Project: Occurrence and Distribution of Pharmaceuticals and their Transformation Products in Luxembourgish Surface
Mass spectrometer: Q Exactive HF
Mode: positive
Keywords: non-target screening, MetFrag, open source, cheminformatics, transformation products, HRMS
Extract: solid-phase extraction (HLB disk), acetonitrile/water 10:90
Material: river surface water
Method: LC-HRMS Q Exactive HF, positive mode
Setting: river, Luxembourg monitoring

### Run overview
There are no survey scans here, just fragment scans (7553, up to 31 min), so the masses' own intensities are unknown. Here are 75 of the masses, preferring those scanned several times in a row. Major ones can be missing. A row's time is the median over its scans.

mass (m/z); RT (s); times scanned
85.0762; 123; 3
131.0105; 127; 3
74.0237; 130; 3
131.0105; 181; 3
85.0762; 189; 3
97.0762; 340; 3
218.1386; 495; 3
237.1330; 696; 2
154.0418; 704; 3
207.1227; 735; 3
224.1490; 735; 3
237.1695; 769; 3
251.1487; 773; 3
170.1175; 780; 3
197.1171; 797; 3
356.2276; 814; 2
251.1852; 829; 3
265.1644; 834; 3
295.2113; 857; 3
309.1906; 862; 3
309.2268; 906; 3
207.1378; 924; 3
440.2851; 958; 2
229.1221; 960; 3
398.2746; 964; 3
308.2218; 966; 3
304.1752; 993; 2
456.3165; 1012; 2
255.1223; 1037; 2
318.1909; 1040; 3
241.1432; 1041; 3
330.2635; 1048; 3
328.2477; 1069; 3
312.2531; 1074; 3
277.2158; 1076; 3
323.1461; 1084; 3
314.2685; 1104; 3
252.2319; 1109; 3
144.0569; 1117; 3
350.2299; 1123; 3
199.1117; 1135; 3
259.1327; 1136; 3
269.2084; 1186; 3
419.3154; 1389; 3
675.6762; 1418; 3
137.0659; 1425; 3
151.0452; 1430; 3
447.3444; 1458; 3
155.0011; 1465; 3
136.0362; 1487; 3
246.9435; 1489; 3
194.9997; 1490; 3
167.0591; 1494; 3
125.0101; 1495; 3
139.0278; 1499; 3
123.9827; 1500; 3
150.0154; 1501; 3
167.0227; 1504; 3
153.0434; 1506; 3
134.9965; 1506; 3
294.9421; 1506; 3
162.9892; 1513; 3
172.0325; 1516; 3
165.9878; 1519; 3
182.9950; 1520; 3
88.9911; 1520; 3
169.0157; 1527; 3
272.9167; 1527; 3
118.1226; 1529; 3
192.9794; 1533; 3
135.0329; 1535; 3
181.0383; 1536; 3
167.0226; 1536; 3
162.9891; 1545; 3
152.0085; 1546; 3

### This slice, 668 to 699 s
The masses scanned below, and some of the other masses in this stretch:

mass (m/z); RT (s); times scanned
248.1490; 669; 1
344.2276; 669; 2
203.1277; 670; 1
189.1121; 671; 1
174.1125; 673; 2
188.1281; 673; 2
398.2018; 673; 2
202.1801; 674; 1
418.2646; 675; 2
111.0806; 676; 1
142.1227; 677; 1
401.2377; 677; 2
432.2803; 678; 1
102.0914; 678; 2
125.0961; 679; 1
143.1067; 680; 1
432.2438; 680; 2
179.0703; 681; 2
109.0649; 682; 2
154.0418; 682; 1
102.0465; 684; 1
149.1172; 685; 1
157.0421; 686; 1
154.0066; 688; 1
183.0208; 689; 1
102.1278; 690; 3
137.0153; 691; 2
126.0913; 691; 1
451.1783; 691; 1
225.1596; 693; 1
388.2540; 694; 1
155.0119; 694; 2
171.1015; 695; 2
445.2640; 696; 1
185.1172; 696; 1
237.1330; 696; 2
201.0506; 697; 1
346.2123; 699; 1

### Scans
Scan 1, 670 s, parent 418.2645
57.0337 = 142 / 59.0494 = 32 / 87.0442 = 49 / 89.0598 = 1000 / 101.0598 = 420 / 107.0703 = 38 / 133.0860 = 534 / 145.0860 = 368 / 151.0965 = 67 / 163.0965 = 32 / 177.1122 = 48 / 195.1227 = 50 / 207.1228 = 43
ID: Ion C17H40NO10+, likely [M+NH4]+ of C17H36O10; structure open. Class: Glycerolipids.
Chance of each structure for C17H36O10 [M+NH4]+:
- OCCOCCOCCOCCOCCOCC(O)COCCOCCO (in silico) 8%
- OCCOCCOCCOCCOCC(O)COCCOCCOCCO (in silico) 7%
- none of these 85%
Peak assignments:
- 57.0337 = C3H5O+
- 87.0442 = C4H7O2+
- 89.0598 = C4H9O2+
- 101.0598 = C5H9O2+
- 133.0860 = C6H13O3+
- 145.0860 = C7H13O3+
- 151.0965 = C6H15O4+
- 177.1122 = C8H17O4+
- 195.1227 = C8H19O5+
- 207.1228 = C9H19O5+

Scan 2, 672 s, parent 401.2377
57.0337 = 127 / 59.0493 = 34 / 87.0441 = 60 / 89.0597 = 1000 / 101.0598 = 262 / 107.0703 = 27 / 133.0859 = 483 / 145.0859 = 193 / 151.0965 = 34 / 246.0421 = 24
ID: Elutes with scan 1, and together they fit one molecule, C17H36O10, as [M+NH4]+ there and [M+H]+ here. So this ion is probably C17H37O10+.
Chance of each structure for C17H36O10 [M+H]+:
- OCCOCCOCCOCCOCC(O)COCCOCCOCCO (in silico) 8%
- OCCOCCOCCOCCOCC(CO)OCCOCCOCCO (in silico) 3%
- none of these 89%
Peak assignments:
- 57.0337 = C3H5O+
- 87.0441 = C4H7O2+
- 89.0597 = C4H9O2+
- 101.0598 = C5H9O2+
- 133.0859 = C6H13O3+
- 145.0859 = C7H13O3+

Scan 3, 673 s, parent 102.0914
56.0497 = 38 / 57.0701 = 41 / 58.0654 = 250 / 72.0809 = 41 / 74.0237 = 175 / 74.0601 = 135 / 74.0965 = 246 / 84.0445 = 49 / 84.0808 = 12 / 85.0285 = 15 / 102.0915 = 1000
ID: Composition C5H12NO+; not identified further.
Peak assignments:
- 56.0497 = C3H6N+ (C2H6O lost)
- 57.0701 = C4H9+ (CH3NO lost)
- 58.0654 = C3H8N+ (C2H4O lost)
- 72.0809 = C4H10N+ (CH2O lost)
- 74.0601 = C3H8NO+ (C2H4 lost)
- 74.0965 = C4H12N+ (CO lost)
- 84.0808 = C5H10N+ (H2O lost)
- 102.0915 = precursor

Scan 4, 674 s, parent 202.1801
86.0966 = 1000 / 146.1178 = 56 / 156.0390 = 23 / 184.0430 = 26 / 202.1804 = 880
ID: Ion C11H24NO2+, likely [M+H]+ of C11H23NO2; structure open.
Peak assignments:
- 86.0966 = C5H12N+
- 146.1178 = C7H16NO2+ (C4H8 lost)
- 202.1804 = precursor

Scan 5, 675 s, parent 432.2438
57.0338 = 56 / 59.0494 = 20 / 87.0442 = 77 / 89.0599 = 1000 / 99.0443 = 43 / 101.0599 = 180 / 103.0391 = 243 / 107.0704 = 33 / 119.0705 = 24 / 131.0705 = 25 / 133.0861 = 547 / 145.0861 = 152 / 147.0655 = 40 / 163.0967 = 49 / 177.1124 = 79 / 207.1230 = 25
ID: Ion C17H38NO11+, likely [M+NH4]+ of C17H34O11; structure open.
Peak assignments:
- 57.0338 = C3H5O+
- 87.0442 = C4H7O2+
- 89.0599 = C4H9O2+
- 99.0443 = C5H7O2+
- 101.0599 = C5H9O2+
- 103.0391 = C4H7O3+
- 133.0861 = C6H13O3+
- 145.0861 = C7H13O3+
- 163.0967 = C7H15O4+
- 177.1124 = C8H17O4+

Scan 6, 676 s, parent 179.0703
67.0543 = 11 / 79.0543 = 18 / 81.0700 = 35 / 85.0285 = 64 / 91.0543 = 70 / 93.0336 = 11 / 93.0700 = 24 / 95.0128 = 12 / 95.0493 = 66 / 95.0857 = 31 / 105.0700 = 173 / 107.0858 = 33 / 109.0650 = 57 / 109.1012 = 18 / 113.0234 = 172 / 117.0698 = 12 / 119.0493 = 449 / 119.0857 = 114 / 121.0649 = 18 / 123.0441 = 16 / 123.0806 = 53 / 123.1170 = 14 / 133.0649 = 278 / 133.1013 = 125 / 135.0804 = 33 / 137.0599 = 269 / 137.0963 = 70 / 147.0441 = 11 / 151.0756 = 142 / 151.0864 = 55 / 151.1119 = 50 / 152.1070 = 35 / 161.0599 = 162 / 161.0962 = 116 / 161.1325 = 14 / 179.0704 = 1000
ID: Composition C10H11O3+; not identified further.
Peak assignments:
- 81.0700 = C6H9+ (C4H2O3 lost)
- 85.0285 = C4H5O2+ (C6H6O lost)
- 91.0543 = C7H7+ (C3H4O3 lost)
- 93.0700 = C7H9+ (C3H2O3 lost)
- 95.0493 = C6H7O+ (C4H4O2 lost)
- 95.0857 = C7H11+ (C3O3 lost)
- 105.0700 = C8H9+ (C2H2O3 lost)
- 107.0858 = C8H11+ (C2O3 lost)
- 109.0650 = C7H9O+ (C3H2O2 lost)
- 113.0234 = C5H5O3+ (C5H6 lost)
- 119.0493 = C8H7O+ (C2H4O2 lost)
- 123.0806 = C8H11O+ (C2O2 lost)
- 133.0649 = C9H9O+ (CH2O2 lost)
- 135.0804 = C9H11O+ (CO2 lost)
- 137.0599 = C8H9O2+ (C2H2O lost)
- 151.0756 = C9H11O2+ (CO lost)
- 161.0599 = C10H9O2+ (H2O lost)
- 179.0704 = precursor

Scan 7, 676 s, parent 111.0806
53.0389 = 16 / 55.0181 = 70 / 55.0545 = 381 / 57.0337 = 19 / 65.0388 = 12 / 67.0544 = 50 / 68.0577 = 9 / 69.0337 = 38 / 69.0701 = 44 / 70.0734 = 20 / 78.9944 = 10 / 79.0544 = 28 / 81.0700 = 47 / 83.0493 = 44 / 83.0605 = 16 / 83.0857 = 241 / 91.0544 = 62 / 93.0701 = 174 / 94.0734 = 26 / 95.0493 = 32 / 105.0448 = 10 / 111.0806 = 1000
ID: Composition C7H11O+; not identified further.
Peak assignments:
- 53.0389 = C4H5+ (C3H6O lost)
- 55.0181 = C3H3O+ (C4H8 lost)
- 55.0545 = C4H7+ (C3H4O lost)
- 57.0337 = C3H5O+ (C4H6 lost)
- 67.0544 = C5H7+ (C2H4O lost)
- 69.0337 = C4H5O+ (C3H6 lost)
- 69.0701 = C5H9+ (C2H2O lost)
- 79.0544 = C6H7+ (CH4O lost)
- 81.0700 = C6H9+ (CH2O lost)
- 83.0493 = C5H7O+ (C2H4 lost)
- 83.0857 = C6H11+ (CO lost)
- 93.0701 = C7H9+ (H2O lost)
- 95.0493 = C6H7O+ (CH4 lost)
- 111.0806 = precursor

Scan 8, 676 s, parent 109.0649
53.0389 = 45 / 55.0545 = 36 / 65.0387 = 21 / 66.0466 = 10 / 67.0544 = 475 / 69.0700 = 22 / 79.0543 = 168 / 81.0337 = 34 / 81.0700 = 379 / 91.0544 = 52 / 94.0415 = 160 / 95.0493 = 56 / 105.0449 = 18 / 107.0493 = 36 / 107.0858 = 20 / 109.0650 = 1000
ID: Composition C7H9O+; not identified further.
Peak assignments:
- 53.0389 = C4H5+ (C3H4O lost)
- 55.0545 = C4H7+ (C3H2O lost)
- 65.0387 = C5H5+ (C2H4O lost)
- 67.0544 = C5H7+ (C2H2O lost)
- 79.0543 = C6H7+ (CH2O lost)
- 81.0337 = C5H5O+ (C2H4 lost)
- 81.0700 = C6H9+ (CO lost)
- 91.0544 = C7H7+ (H2O lost)
- 94.0415 = C6H6O+•
- 95.0493 = C6H7O+ (CH2 lost)
- 109.0650 = precursor

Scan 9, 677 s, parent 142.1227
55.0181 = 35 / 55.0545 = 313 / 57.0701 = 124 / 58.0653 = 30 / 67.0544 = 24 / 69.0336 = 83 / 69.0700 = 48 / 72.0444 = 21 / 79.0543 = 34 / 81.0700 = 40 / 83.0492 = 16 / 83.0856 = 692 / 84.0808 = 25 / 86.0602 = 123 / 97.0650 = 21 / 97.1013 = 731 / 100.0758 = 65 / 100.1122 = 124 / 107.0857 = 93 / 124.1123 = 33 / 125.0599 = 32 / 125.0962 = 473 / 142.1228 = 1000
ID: Composition C8H16NO+; not identified further.
Peak assignments:
- 55.0181 = C3H3O+ (C5H13N lost)
- 55.0545 = C4H7+ (C4H9NO lost)
- 57.0701 = C4H9+ (C4H7NO lost)
- 58.0653 = C3H8N+ (C5H8O lost)
- 69.0336 = C4H5O+ (C4H11N lost)
- 69.0700 = C5H9+ (C3H7NO lost)
- 79.0543 = C6H7+
- 81.0700 = C6H9+ (C2H7NO lost)
- 83.0856 = C6H11+ (C2H5NO lost)
- 86.0602 = C4H8NO+ (C4H8 lost)
- 97.1013 = C7H13+ (CH3NO lost)
- 100.0758 = C5H10NO+ (C3H6 lost)
- 100.1122 = C6H14N+ (C2H2O lost)
- 107.0857 = C8H11+ (H2O + NH3 lost)
- 124.1123 = C8H14N+ (H2O lost)
- 125.0962 = C8H13O+ (NH3 lost)
- 142.1228 = precursor

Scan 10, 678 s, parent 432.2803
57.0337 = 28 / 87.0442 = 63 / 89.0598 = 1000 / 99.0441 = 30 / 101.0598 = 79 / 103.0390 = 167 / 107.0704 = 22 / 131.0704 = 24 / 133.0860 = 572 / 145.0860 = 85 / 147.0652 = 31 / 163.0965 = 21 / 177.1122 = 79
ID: Nonaethylene glycol, OCCOCCOCCOCCOCCOCCOCCOCCOCCO or a close isomer (C18H38O10, [M+NH4]+). Class: Organooxygen compounds.
Chance of each structure for C18H38O10 [M+NH4]+:
- Nonaethylene glycol, OCCOCCOCCOCCOCCOCCOCCOCCOCCO 42%
- none of these 58%
Peak assignments:
- 87.0442 = C4H7O2+
- 89.0598 = C4H9O2+
- 101.0598 = C5H9O2+
- 103.0390 = C4H7O3+
- 133.0860 = C6H13O3+
- 145.0860 = C7H13O3+
- 177.1122 = C8H17O4+

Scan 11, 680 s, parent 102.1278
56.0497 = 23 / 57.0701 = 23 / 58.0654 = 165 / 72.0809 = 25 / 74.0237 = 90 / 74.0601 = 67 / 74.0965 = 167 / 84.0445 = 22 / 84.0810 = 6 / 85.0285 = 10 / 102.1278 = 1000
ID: Ion C6H16N+, likely [M+H]+ of C6H15N; structure open. Class: Organonitrogen compounds.
Chance of each structure for C6H15N [M+H]+:
- Triethylamine, CCN(CC)CC 57%
- hexylamine, CCCCCCN 4%
- none of these 39%
Peak assignments:
- 57.0701 = C4H9+ (C2H7N lost)
- 58.0654 = C3H8N+ (C3H8 lost)
- 72.0809 = C4H10N+ (C2H6 lost)
- 74.0965 = C4H12N+ (C2H4 lost)
- 102.1278 = precursor

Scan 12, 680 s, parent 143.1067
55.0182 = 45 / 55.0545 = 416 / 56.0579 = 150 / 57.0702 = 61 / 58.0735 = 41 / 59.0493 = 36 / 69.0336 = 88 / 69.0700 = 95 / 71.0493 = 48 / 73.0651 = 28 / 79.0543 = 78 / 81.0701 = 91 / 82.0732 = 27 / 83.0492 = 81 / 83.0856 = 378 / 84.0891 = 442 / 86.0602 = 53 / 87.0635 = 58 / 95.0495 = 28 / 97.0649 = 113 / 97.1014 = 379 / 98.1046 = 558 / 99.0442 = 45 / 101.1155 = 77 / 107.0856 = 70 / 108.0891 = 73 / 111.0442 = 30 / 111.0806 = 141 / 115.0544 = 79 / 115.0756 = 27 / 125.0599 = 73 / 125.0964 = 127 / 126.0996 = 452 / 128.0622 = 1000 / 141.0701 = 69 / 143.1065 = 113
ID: Composition C8H15O2+; not identified further.

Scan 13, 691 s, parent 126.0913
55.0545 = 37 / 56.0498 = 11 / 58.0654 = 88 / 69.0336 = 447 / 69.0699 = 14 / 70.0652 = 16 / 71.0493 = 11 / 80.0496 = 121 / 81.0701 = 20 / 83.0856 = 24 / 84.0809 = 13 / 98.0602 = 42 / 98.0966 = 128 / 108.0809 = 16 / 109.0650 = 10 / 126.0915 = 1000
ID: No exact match. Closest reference: N-Vinyl-2-pyrrolidone, C=CN1CCCC1=O ([M+H]+ 112.0757), shifted by +14.0157 (+CH2). So [M+H]+ of C7H11NO. Suggests one more CH2 (methylated form or homolog). Treat the relationship as a lead only.
Peak assignments:
- 55.0545 = C4H7+ (C3H5NO lost)
- 56.0498 = C3H6N+ (C4H6O lost)
- 58.0654 = C3H8N+ (C4H4O lost)
- 69.0336 = C4H5O+ (C3H7N lost)
- 69.0699 = C5H9+ (C2H3NO lost)
- 70.0652 = C4H8N+ (C3H4O lost)
- 81.0701 = C6H9+ (CH3NO lost)
- 83.0856 = C6H11+ (HNCO lost)
- 84.0809 = C5H10N+ (C2H2O lost)
- 98.0966 = C6H12N+ (CO lost)
- 108.0809 = C7H10N+ (H2O lost)
- 126.0915 = precursor

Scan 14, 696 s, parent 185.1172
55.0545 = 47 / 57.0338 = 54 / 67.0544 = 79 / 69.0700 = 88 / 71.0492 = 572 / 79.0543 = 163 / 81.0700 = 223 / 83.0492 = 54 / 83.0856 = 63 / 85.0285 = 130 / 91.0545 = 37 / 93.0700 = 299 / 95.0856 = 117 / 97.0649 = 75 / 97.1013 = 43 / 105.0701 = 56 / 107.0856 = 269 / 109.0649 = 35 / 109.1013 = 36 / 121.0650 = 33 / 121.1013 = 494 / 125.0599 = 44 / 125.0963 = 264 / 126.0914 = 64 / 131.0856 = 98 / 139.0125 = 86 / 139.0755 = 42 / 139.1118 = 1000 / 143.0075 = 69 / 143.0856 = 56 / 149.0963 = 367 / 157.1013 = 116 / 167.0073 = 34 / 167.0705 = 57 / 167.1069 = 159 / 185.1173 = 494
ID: Composition C10H17O3+; not identified further.
Peak assignments:
- 55.0545 = C4H7+
- 57.0338 = C3H5O+
- 67.0544 = C5H7+
- 69.0700 = C5H9+
- 71.0492 = C4H7O+
- 79.0543 = C6H7+
- 81.0700 = C6H9+
- 83.0492 = C5H7O+
- 83.0856 = C6H11+
- 85.0285 = C4H5O2+
- 93.0700 = C7H9+ (C3H8O3 lost)
- 95.0856 = C7H11+ (C3H6O3 lost)
- 97.0649 = C6H9O+ (C4H8O2 lost)
- 97.1013 = C7H13+ (C3H4O3 lost)
- 105.0701 = C8H9+
- 107.0856 = C8H11+ (C2H6O3 lost)
- 121.1013 = C9H13+ (CH2O2 + H2O lost)
- 125.0599 = C7H9O2+ (C3H8O lost)
- 125.0963 = C8H13O+ (C2H4O2 lost)
- 131.0856 = C10H11+ (3 H2O lost)
- 139.0755 = C8H11O2+ (C2H6O lost)
- 139.1118 = C9H15O+ (CH2O2 lost)
- 149.0963 = C10H13O+ (2 H2O lost)
- 167.1069 = C10H15O2+ (H2O lost)
- 185.1173 = precursor

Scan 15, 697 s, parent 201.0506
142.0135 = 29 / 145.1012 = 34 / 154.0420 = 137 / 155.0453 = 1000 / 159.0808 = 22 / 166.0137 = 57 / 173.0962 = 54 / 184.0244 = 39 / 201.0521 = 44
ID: Ion C7H9N2O5+, likely [M+H]+ of C7H8N2O5; structure open. Class: Carboxylic acids and derivatives.
Peak assignments:
- 155.0453 = C6H7N2O3+ (CH2O2 lost)
- 166.0137 = C7H4NO4+ (H2O + NH3 lost)
- 201.0521 = precursor

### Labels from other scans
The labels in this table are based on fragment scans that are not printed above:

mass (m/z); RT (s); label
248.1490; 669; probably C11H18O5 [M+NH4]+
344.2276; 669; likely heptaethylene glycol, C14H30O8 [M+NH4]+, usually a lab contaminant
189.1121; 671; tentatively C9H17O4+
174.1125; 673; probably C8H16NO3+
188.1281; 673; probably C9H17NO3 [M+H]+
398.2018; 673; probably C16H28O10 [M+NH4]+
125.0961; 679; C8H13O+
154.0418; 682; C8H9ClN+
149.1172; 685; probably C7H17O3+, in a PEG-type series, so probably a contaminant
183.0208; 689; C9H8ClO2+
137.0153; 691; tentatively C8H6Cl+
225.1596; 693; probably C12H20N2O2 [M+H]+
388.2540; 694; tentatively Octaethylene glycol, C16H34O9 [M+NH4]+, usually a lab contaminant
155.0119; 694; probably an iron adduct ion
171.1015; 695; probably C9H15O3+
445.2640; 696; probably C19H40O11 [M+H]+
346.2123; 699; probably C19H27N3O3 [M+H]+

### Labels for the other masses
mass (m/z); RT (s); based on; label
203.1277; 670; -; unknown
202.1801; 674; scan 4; probably C11H23NO2 [M+H]+
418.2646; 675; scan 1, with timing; probably [M+NH4]+ of the molecule that gives 401.2377 (C17H36O10)
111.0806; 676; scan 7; C7H11O+
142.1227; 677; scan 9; C8H16NO+
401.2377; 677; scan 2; probably C17H36O10 [M+H]+
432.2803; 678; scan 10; Nonaethylene glycol or an isomer, C18H38O10 [M+NH4]+, usually a lab contaminant
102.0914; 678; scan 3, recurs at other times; C5H12NO+ (perhaps background, or a peak's tail)
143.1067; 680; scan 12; probably C8H15O2+
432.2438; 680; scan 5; probably C17H34O11 [M+NH4]+, in a PEG-type series, so probably a contaminant
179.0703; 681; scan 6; C10H11O3+
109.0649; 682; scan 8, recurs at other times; C7H9O+ (perhaps background, or a peak's tail)
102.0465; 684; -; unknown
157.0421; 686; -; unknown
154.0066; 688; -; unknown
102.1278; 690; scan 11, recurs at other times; probably C6H15N [M+H]+ (perhaps background, or a peak's tail)
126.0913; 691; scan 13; probably C7H11NO [M+H]+
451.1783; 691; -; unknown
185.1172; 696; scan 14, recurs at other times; C10H17O3+ (perhaps background, or a peak's tail)
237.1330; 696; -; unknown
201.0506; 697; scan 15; probably C7H8N2O5 [M+H]+

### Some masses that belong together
- At 677 s, 2 masses probably come from one molecule, C17H36O10: 401.2377 [M+H]+ and 418.2646 [M+NH4]+.